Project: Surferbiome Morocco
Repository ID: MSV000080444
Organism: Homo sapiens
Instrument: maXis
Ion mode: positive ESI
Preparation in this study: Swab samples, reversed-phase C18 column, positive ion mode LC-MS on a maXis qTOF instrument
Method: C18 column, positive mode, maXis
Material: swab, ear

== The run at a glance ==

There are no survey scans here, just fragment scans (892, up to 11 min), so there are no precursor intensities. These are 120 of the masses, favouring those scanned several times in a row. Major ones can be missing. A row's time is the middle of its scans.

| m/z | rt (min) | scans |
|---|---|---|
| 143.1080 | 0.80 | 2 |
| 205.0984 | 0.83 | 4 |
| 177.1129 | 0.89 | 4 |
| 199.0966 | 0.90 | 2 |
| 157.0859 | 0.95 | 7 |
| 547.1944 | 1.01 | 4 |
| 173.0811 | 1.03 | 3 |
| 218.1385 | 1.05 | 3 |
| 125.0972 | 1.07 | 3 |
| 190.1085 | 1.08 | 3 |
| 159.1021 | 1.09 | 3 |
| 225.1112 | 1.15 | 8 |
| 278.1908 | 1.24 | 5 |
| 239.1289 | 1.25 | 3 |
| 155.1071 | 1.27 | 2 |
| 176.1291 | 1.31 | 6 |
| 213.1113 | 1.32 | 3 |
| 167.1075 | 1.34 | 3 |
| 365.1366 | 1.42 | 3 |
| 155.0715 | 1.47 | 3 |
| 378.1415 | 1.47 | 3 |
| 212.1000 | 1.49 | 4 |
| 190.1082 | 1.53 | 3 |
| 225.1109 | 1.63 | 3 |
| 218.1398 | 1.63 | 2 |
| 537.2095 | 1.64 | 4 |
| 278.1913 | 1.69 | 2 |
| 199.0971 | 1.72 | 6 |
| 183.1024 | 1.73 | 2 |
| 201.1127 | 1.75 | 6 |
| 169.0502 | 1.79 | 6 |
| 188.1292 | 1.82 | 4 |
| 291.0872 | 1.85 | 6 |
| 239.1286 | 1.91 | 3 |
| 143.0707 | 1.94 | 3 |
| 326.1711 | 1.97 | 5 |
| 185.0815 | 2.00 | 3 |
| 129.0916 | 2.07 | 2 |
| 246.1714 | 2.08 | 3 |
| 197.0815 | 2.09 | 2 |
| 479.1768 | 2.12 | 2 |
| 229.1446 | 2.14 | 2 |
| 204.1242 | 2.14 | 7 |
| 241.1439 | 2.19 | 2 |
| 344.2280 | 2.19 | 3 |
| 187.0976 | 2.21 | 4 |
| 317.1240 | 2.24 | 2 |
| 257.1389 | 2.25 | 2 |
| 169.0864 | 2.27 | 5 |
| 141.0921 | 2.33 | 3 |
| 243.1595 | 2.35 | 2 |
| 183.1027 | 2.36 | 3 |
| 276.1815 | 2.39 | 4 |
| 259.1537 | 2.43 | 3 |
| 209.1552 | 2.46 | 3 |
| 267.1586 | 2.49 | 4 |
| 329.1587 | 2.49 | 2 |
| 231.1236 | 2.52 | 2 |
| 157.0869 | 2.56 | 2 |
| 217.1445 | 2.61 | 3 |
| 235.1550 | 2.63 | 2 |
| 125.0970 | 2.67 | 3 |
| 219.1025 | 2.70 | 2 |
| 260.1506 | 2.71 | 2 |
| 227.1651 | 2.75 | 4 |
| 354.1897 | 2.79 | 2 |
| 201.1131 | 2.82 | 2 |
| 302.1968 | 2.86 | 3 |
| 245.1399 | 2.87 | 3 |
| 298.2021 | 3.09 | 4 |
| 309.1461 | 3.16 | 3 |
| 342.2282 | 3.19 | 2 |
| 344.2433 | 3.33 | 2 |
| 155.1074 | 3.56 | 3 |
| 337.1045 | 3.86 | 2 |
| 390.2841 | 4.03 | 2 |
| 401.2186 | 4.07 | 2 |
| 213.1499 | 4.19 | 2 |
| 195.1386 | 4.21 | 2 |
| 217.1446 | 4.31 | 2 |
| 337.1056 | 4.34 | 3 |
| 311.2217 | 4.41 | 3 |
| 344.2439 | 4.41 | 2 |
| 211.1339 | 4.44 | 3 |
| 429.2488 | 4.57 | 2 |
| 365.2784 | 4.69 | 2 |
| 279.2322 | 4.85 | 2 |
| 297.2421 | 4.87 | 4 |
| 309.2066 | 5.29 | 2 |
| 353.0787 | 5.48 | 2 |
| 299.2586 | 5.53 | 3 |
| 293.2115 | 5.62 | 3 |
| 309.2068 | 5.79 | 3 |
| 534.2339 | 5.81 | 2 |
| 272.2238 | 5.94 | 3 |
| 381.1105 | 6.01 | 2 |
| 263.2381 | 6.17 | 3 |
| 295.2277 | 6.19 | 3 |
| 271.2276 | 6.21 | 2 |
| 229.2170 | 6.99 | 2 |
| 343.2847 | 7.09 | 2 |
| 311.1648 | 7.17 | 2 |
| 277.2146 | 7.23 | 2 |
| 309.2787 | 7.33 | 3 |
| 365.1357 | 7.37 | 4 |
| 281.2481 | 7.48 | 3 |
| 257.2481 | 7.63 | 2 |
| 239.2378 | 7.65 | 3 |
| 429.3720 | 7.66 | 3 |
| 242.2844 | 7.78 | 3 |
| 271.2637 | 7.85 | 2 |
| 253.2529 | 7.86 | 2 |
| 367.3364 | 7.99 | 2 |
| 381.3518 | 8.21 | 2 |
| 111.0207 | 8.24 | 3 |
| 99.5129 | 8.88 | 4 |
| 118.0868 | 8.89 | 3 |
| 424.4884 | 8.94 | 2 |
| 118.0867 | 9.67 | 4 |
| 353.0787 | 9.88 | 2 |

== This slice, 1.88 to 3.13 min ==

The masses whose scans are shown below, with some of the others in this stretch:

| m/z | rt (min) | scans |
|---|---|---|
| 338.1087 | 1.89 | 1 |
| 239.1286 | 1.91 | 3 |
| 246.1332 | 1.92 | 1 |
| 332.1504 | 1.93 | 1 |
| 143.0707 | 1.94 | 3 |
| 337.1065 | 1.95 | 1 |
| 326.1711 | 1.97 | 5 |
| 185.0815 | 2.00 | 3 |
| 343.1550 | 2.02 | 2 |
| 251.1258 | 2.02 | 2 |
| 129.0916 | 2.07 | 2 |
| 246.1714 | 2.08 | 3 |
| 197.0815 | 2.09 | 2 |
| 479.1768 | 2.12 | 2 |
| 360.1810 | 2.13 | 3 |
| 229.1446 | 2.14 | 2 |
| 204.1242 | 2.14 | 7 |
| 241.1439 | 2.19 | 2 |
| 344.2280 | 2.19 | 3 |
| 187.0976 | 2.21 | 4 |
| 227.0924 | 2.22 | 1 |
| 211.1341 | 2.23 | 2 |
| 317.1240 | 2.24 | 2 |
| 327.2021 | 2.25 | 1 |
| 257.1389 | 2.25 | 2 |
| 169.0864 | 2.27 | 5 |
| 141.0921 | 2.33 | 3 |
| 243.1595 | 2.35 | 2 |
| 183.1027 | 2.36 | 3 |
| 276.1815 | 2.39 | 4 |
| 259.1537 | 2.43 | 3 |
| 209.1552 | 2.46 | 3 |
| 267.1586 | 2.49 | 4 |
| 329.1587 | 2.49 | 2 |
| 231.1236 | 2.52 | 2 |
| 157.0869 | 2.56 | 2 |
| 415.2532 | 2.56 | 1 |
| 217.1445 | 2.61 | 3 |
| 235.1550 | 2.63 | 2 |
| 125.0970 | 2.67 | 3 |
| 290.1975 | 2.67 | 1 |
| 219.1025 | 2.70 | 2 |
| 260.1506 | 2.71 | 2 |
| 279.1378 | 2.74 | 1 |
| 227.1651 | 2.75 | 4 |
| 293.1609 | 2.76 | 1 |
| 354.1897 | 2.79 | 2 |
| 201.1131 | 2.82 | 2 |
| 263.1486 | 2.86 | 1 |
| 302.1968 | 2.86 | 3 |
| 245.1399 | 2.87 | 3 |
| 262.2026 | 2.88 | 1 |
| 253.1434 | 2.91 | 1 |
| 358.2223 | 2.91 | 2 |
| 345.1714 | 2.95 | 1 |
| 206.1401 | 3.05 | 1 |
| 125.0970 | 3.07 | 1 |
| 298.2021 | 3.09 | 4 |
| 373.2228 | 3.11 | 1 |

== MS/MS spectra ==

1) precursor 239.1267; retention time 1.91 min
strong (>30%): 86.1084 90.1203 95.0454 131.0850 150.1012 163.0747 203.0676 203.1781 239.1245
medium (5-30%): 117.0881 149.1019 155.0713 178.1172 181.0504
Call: Tentative composition C13H19O4+. A better scan would help confirm this.

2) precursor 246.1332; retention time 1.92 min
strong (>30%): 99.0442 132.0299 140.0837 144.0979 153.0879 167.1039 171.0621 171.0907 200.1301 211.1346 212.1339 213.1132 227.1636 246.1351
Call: Tentative composition C11H20NO5+. A better scan would help confirm this. Much of the strong signal is not assigned to this ion.

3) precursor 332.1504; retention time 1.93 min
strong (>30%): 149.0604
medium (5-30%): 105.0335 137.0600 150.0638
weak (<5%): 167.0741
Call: [M+NH4]+ of C18H18O5; probably Diethylene glycol dibenzoate, O=C(OCCOCCOC(=O)c1ccccc1)c1ccccc1 or a near isomer. Estimated probability 0.86.
Ranked candidates for C18H18O5 [M+NH4]+:
Diethylene glycol dibenzoate, O=C(OCCOCCOC(=O)c1ccccc1)c1ccccc1, p=0.47
not listed, p=0.53
Annotated peaks:
105.0335 C7H5O+
137.0600 C8H9O2+
149.0604 C9H9O2+

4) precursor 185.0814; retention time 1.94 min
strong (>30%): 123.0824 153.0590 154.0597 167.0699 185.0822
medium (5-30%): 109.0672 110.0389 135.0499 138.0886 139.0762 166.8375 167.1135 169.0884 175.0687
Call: Tentative composition C9H13O4+. Much of the strong signal is not assigned to this ion.

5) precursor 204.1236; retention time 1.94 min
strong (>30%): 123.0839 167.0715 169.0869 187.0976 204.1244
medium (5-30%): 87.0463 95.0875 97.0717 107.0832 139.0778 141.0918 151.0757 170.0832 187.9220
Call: Tentative composition C9H18NO4+. Much of the strong signal is not assigned to this ion.

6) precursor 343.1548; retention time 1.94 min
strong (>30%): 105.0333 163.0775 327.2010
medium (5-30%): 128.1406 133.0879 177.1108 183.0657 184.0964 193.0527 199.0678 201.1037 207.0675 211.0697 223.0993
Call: Ion formula C20H23O5+; adduct and structure open. A better scan would help confirm this.

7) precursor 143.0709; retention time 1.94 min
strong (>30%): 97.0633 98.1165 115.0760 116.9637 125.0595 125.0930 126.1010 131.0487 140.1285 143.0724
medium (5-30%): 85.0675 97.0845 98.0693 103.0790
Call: Likely formula C7H10O3 ([M+H]+, ion C7H11O3+).

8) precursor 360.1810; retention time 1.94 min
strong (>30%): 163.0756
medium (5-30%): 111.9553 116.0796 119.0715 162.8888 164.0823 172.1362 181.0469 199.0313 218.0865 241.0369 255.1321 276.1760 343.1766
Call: Tentative composition C20H26NO5+. A better scan would help confirm this. Estimated probability 0.87.
Annotated peaks:
119.0715 C5H11O3+
163.0756 C10H11O2+
172.1362 C9H18NO2+

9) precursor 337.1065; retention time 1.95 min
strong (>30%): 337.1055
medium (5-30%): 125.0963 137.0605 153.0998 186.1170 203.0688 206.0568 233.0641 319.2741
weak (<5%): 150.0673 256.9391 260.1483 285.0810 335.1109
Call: Ion formula C18H18NaO5+; adduct and structure open. Another ion of the same compound would help confirm this.

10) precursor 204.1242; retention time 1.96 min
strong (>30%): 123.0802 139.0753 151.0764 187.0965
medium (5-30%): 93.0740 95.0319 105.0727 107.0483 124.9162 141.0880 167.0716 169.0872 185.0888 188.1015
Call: Ion formula C9H18NO4+; adduct and structure open. Estimated probability 0.98.
Annotated peaks:
123.0802 C8H11O+
139.0753 C8H11O2+
151.0764 C9H11O2+ loss of 2 H2O + NH3
169.0872 C9H13O3+ loss of H2O + NH3
187.0965 C9H15O4+ loss of NH3

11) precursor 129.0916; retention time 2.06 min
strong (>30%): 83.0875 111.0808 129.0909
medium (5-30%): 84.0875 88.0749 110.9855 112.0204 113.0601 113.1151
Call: Likely formula C7H12O2 ([M+H]+, ion C7H13O2+). Estimated probability 0.92.
Ranked candidates for C7H12O2 [M+H]+:
CC1CCC(=O)OC1C, p=0.25
5-propyloxolan-2-one, CCCC1CCC(=O)O1, p=0.08
3-methylcyclohexene-1,2-diol, CC1CCCC(O)=C1O, p=0.06
not listed, p=0.61
Annotated peaks:
83.0875 C6H11+ loss of CH2O2
111.0808 C7H11O+ loss of H2O
113.0601 C6H9O2+ loss of CH4
129.0909 C7H13O2+ precursor

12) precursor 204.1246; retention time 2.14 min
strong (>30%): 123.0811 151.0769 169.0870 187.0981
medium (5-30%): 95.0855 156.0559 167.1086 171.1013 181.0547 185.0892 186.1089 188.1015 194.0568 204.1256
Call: Likely formula C9H14O4 ([M+NH4]+, ion C9H18NO4+). Estimated probability 0.93.
Annotated peaks:
95.0855 C7H11+
123.0811 C8H11O+
151.0769 C9H11O2+ loss of 2 H2O + NH3
169.0870 C9H13O3+ loss of H2O + NH3
187.0981 C9H15O4+ loss of NH3
204.1256 C9H18NO4+ precursor

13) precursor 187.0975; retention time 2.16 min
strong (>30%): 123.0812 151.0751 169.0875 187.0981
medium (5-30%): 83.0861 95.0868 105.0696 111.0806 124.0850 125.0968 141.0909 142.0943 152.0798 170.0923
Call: Elutes with scan 12, and together they fit one molecule, C9H14O4, as [M+NH4]+ there and [M+H]+ here. The ion is then C9H15O4+.
Annotated peaks:
83.0861 C6H11+
95.0868 C7H11+ loss of C2H4O4
105.0696 C8H9+
111.0806 C7H11O+ loss of C2H4O3
123.0812 C8H11O+ loss of CH2O2 + H2O
125.0968 C8H13O+ loss of CH2O3
141.0909 C8H13O2+ loss of CH2O2
151.0751 C9H11O2+ loss of 2 H2O
169.0875 C9H13O3+ loss of H2O
187.0981 C9H15O4+ precursor

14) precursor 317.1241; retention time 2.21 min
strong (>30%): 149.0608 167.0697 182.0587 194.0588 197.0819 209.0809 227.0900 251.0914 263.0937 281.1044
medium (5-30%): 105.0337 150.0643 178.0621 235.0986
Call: Ion formula C14H21O8+; adduct and structure open. May be an in-source fragment. Estimated probability 0.98.
Annotated peaks:
105.0337 C7H5O+
149.0608 C9H9O2+
197.0819 C10H13O4+
209.0809 C11H13O4+
235.0986 C13H15O4+
251.0914 C13H15O5+
263.0937 C14H15O5+ loss of 3 H2O
281.1044 C14H17O6+ loss of 2 H2O

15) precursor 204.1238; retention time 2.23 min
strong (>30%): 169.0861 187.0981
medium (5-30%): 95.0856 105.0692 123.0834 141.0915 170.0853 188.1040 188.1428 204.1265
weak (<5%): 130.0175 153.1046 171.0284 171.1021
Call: Likely formula C9H14O4 ([M+NH4]+, ion C9H18NO4+). Estimated probability 0.93.
Ranked candidates for C9H14O4 [M+NH4]+:
5-(2-Methylpropyl)tetrahydro-2-oxo-3-furancarboxylic acid, CC(C)CC1CC(C(=O)O)C(=O)O1, p=0.12
5-Butyltetrahydro-2-oxo-3-furancarboxylic acid, CCCCC1CC(C(=O)O)C(=O)O1, p=0.05
3-(Carboxymethyl)-2,2-dimethylcyclobutanecarboxylic acid, CC1(C)C(CC(=O)O)CC1C(=O)O, p=0.03
4-butyl-5-oxooxolane-2-carboxylic acid, CCCCC1CC(C(=O)O)OC1=O, p=0.03
not listed, p=0.77
Annotated peaks:
95.0856 C7H11+
105.0692 C8H9+
141.0915 C8H13O2+ loss of CH5NO2
169.0861 C9H13O3+ loss of H2O + NH3
187.0981 C9H15O4+ loss of NH3
204.1265 C9H18NO4+ precursor

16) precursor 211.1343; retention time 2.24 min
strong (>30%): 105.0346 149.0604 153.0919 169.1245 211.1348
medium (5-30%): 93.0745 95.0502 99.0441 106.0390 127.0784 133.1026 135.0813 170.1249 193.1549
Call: Ion formula C12H19O3+; adduct and structure open. Estimated probability 0.96.
Annotated peaks:
95.0502 C6H7O+
99.0441 C5H7O2+
105.0346 C7H5O+
133.1026 C10H13+ loss of C2H6O3
135.0813 C9H11O+ loss of C3H8O2
149.0604 C9H9O2+
153.0919 C9H13O2+ loss of C3H6O
169.1245 C10H17O2+ loss of C2H2O
211.1348 C12H19O3+ precursor

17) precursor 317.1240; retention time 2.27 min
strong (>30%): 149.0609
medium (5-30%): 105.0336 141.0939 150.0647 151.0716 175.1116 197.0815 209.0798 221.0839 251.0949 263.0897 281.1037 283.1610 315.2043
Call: Likely formula C14H20O8 ([M+H]+, ion C14H21O8+). A better scan would help confirm this. Estimated probability 0.78.
Annotated peaks:
105.0336 C7H5O+
141.0939 C8H13O2+
149.0609 C9H9O2+
175.1116 C12H15O+
197.0815 C10H13O4+
221.0839 C12H13O4+
251.0949 C13H15O5+
281.1037 C14H17O6+ loss of 2 H2O

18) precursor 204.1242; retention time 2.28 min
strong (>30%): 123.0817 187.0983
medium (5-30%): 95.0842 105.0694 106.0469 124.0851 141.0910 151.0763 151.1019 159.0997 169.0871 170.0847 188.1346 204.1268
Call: Likely formula C9H14O4 ([M+NH4]+, ion C9H18NO4+). Estimated probability 0.93.
Ranked candidates for C9H14O4 [M+NH4]+:
5-(2-Methylpropyl)tetrahydro-2-oxo-3-furancarboxylic acid, CC(C)CC1CC(C(=O)O)C(=O)O1, p=0.12
5-Butyltetrahydro-2-oxo-3-furancarboxylic acid, CCCCC1CC(C(=O)O)C(=O)O1, p=0.05
3-(Carboxymethyl)-2,2-dimethylcyclobutanecarboxylic acid, CC1(C)C(CC(=O)O)CC1C(=O)O, p=0.03
4-butyl-5-oxooxolane-2-carboxylic acid, CCCCC1CC(C(=O)O)OC1=O, p=0.03
not listed, p=0.77
Annotated peaks:
105.0694 C8H9+
123.0817 C8H11O+
141.0910 C8H13O2+ loss of CH5NO2
151.0763 C9H11O2+ loss of 2 H2O + NH3
169.0871 C9H13O3+ loss of H2O + NH3
187.0983 C9H15O4+ loss of NH3
204.1268 C9H18NO4+ precursor

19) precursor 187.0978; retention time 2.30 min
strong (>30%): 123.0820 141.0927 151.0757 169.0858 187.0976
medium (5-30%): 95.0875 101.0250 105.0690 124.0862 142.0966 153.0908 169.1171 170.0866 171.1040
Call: Appears at about the same time as scan 12, and together they fit one molecule, C9H14O4, as [M+NH4]+ there and [M+H]+ here. So this ion is probably C9H15O4+.
Annotated peaks:
95.0875 C7H11+ loss of C2H4O4
101.0250 C4H5O3+ loss of C5H10O
123.0820 C8H11O+ loss of CH2O2 + H2O
141.0927 C8H13O2+ loss of CH2O2
151.0757 C9H11O2+ loss of 2 H2O
169.0858 C9H13O3+ loss of H2O
187.0976 C9H15O4+ precursor

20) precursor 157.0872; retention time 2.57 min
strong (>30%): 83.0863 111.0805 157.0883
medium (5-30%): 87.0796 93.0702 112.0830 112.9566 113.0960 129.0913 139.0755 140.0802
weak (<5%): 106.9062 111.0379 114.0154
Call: Ion formula C8H13O3+; adduct and structure open. Estimated probability 1.00.
Annotated peaks:
83.0863 C6H11+ loss of C2H2O3
87.0796 C5H11O+ loss of C3H2O2
93.0702 C7H9+ loss of CH2O2 + H2O
111.0805 C7H11O+ loss of CH2O2
113.0960 C7H13O+ loss of CO2
129.0913 C7H13O2+ loss of CO
139.0755 C8H11O2+ loss of H2O
157.0883 C8H13O3+ precursor

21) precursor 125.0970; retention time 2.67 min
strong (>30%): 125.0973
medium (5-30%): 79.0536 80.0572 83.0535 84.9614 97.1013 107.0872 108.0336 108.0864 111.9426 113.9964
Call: Ion formula C8H13O+; adduct and structure open. Estimated probability 0.96.
Ranked candidates for C8H12O [M+H]+:
5-Methyl-3-methylene-5-hexen-2-one, C=C(C)CC(=C)C(C)=O, p=0.10
6-methylcyclohexene-1-carbaldehyde, CC1CCCC=C1C=O, p=0.05
2E,7-Octadienal, C=CCCCC=CC=O, p=0.04
not listed, p=0.81
Annotated peaks:
79.0536 C6H7+ loss of C2H6O
97.1013 C7H13+ loss of CO
107.0872 C8H11+ loss of H2O
125.0973 C8H13O+ precursor

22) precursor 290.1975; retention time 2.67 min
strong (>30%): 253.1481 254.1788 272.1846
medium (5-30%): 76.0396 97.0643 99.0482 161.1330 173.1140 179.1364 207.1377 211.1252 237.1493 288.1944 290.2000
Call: Tentative composition C14H28NO5+. A better scan would help confirm this.

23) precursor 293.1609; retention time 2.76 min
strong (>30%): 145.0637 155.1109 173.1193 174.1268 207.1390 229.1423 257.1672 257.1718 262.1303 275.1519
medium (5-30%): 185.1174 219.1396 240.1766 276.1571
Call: Neutral losses: H2O to 275.1519. Ranked ion formulas (unconfirmed): C14H21N4O3+, score 0.12.

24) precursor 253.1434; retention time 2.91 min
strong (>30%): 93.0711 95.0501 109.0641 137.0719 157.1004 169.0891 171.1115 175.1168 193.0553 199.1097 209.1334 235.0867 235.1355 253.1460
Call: Tentative composition C14H21O4+. This spectrum alone may not be enough to confirm it. Much of the strong signal is not assigned to this ion.

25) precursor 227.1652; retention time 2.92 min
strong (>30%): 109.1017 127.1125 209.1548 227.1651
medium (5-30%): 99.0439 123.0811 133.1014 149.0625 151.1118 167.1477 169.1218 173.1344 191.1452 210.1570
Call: Ion formula C13H23O3+; adduct and structure open. Estimated probability 1.00.
Annotated peaks:
99.0439 C5H7O2+
109.1017 C8H13+
123.0811 C8H11O+
127.1125 C8H15O+
133.1014 C10H13+
151.1118 C10H15O+ loss of C3H8O2
173.1344 C13H17+ loss of 3 H2O
191.1452 C13H19O+ loss of 2 H2O
209.1548 C13H21O2+ loss of H2O
227.1651 C13H23O3+ precursor

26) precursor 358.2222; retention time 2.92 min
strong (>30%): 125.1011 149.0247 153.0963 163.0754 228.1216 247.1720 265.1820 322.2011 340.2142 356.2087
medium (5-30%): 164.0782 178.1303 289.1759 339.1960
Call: Neutral losses: H2O to 340.2142, 2 H2O to 322.2011.

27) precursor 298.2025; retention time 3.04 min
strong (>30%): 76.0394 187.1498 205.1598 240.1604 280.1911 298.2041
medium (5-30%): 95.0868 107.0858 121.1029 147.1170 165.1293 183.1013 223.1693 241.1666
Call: Likely formula C16H27NO4 ([M+H]+, ion C16H28NO4+). Estimated probability 0.82.
Annotated peaks:
76.0394 C2H6NO2+
95.0868 C7H11+
107.0858 C8H11+
121.1029 C9H13+
147.1170 C11H15+
165.1293 C11H17O+
183.1013 C10H15O3+
187.1498 C14H19+
205.1598 C14H21O+ loss of C2H7NO3
223.1693 C14H23O2+ loss of C2H5NO2
240.1604 C13H22NO3+ loss of C3H6O
280.1911 C16H26NO3+ loss of H2O
298.2041 C16H28NO4+ precursor

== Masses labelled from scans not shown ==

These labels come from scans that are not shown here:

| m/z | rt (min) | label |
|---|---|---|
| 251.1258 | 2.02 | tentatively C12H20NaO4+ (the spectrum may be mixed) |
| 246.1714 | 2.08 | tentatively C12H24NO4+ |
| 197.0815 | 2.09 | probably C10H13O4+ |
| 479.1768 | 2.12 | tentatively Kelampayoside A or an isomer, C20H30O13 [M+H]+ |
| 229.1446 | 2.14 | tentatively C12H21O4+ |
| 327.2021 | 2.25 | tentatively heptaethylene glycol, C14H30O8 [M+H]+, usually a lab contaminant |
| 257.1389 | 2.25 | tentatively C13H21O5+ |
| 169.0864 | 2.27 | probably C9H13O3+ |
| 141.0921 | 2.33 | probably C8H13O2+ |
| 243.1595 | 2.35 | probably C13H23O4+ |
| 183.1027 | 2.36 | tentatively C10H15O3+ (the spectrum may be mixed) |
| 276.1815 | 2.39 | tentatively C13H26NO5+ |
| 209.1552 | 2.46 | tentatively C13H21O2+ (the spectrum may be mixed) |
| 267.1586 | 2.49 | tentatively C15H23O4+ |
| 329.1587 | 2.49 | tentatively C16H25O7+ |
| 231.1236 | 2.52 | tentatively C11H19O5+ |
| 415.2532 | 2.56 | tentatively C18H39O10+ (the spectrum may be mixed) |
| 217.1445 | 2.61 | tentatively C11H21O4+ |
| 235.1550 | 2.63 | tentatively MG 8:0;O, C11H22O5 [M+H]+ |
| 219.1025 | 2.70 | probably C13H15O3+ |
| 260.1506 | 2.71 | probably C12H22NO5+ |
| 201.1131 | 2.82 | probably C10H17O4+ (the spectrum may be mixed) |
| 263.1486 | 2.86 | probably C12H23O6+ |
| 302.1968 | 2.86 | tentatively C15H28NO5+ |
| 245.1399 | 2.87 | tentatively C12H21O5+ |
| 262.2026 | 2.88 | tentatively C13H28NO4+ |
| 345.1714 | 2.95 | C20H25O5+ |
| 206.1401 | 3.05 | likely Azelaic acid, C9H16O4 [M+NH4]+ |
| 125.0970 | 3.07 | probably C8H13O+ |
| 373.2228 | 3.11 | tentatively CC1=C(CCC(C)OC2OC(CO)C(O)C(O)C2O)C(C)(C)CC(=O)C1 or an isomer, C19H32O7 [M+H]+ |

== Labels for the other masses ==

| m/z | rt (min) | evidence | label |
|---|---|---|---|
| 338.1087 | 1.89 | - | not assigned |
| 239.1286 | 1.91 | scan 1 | tentatively C13H19O4+ |
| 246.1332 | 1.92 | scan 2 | tentatively C11H20NO5+ (the spectrum may be mixed) |
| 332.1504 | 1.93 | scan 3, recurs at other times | likely Diethylene glycol dibenzoate or an isomer, C18H18O5 [M+NH4]+, usually a lab contaminant (perhaps background, or a peak's tail) |
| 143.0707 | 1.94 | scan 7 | probably C7H10O3 [M+H]+ |
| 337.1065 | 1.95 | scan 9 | probably C18H18NaO5+ |
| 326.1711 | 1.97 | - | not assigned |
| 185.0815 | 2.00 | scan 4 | tentatively C9H13O4+ (the spectrum may be mixed) |
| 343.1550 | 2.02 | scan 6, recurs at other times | probably C20H23O5+ (perhaps background, or a peak's tail) |
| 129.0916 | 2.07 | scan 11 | probably C7H12O2 [M+H]+ |
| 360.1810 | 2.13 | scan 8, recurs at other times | tentatively C20H26NO5+ (perhaps background, or a peak's tail) |
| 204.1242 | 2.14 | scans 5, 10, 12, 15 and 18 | probably C9H14O4 [M+NH4]+ |
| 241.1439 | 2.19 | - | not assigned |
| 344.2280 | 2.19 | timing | probably [M+NH4]+ of the molecule that gives 327.2021 (tentatively heptaethylene glycol), usually a lab contaminant |
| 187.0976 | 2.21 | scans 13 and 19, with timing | probably [M+H]+ of the molecule that gives 204.1242 (C9H14O4) |
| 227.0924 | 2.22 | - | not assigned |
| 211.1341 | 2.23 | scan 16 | C12H19O3+ |
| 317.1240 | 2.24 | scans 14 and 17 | probably C14H20O8 [M+H]+ |
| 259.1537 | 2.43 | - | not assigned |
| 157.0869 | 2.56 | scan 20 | C8H13O3+ |
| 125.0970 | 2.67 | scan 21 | C8H13O+ |
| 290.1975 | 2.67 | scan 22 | tentatively C14H28NO5+ |
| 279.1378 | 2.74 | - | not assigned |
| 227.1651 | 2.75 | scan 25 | C13H23O3+ |
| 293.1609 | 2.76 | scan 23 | not assigned |
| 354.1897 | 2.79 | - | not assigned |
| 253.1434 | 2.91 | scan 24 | tentatively C14H21O4+ (the spectrum may be mixed) |
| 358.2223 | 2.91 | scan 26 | not assigned |
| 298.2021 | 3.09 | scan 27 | probably C16H27NO4 [M+H]+ |

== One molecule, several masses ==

- At 2.14 min, 2 masses probably come from one molecule, C9H14O4: 204.1242 [M+NH4]+ and 187.0976 [M+H]+.
- At 2.25 min, 2 masses probably come from one molecule, tentatively heptaethylene glycol (C14H30O8), usually a lab contaminant: 327.2021 [M+H]+ and 344.2280 [M+NH4]+.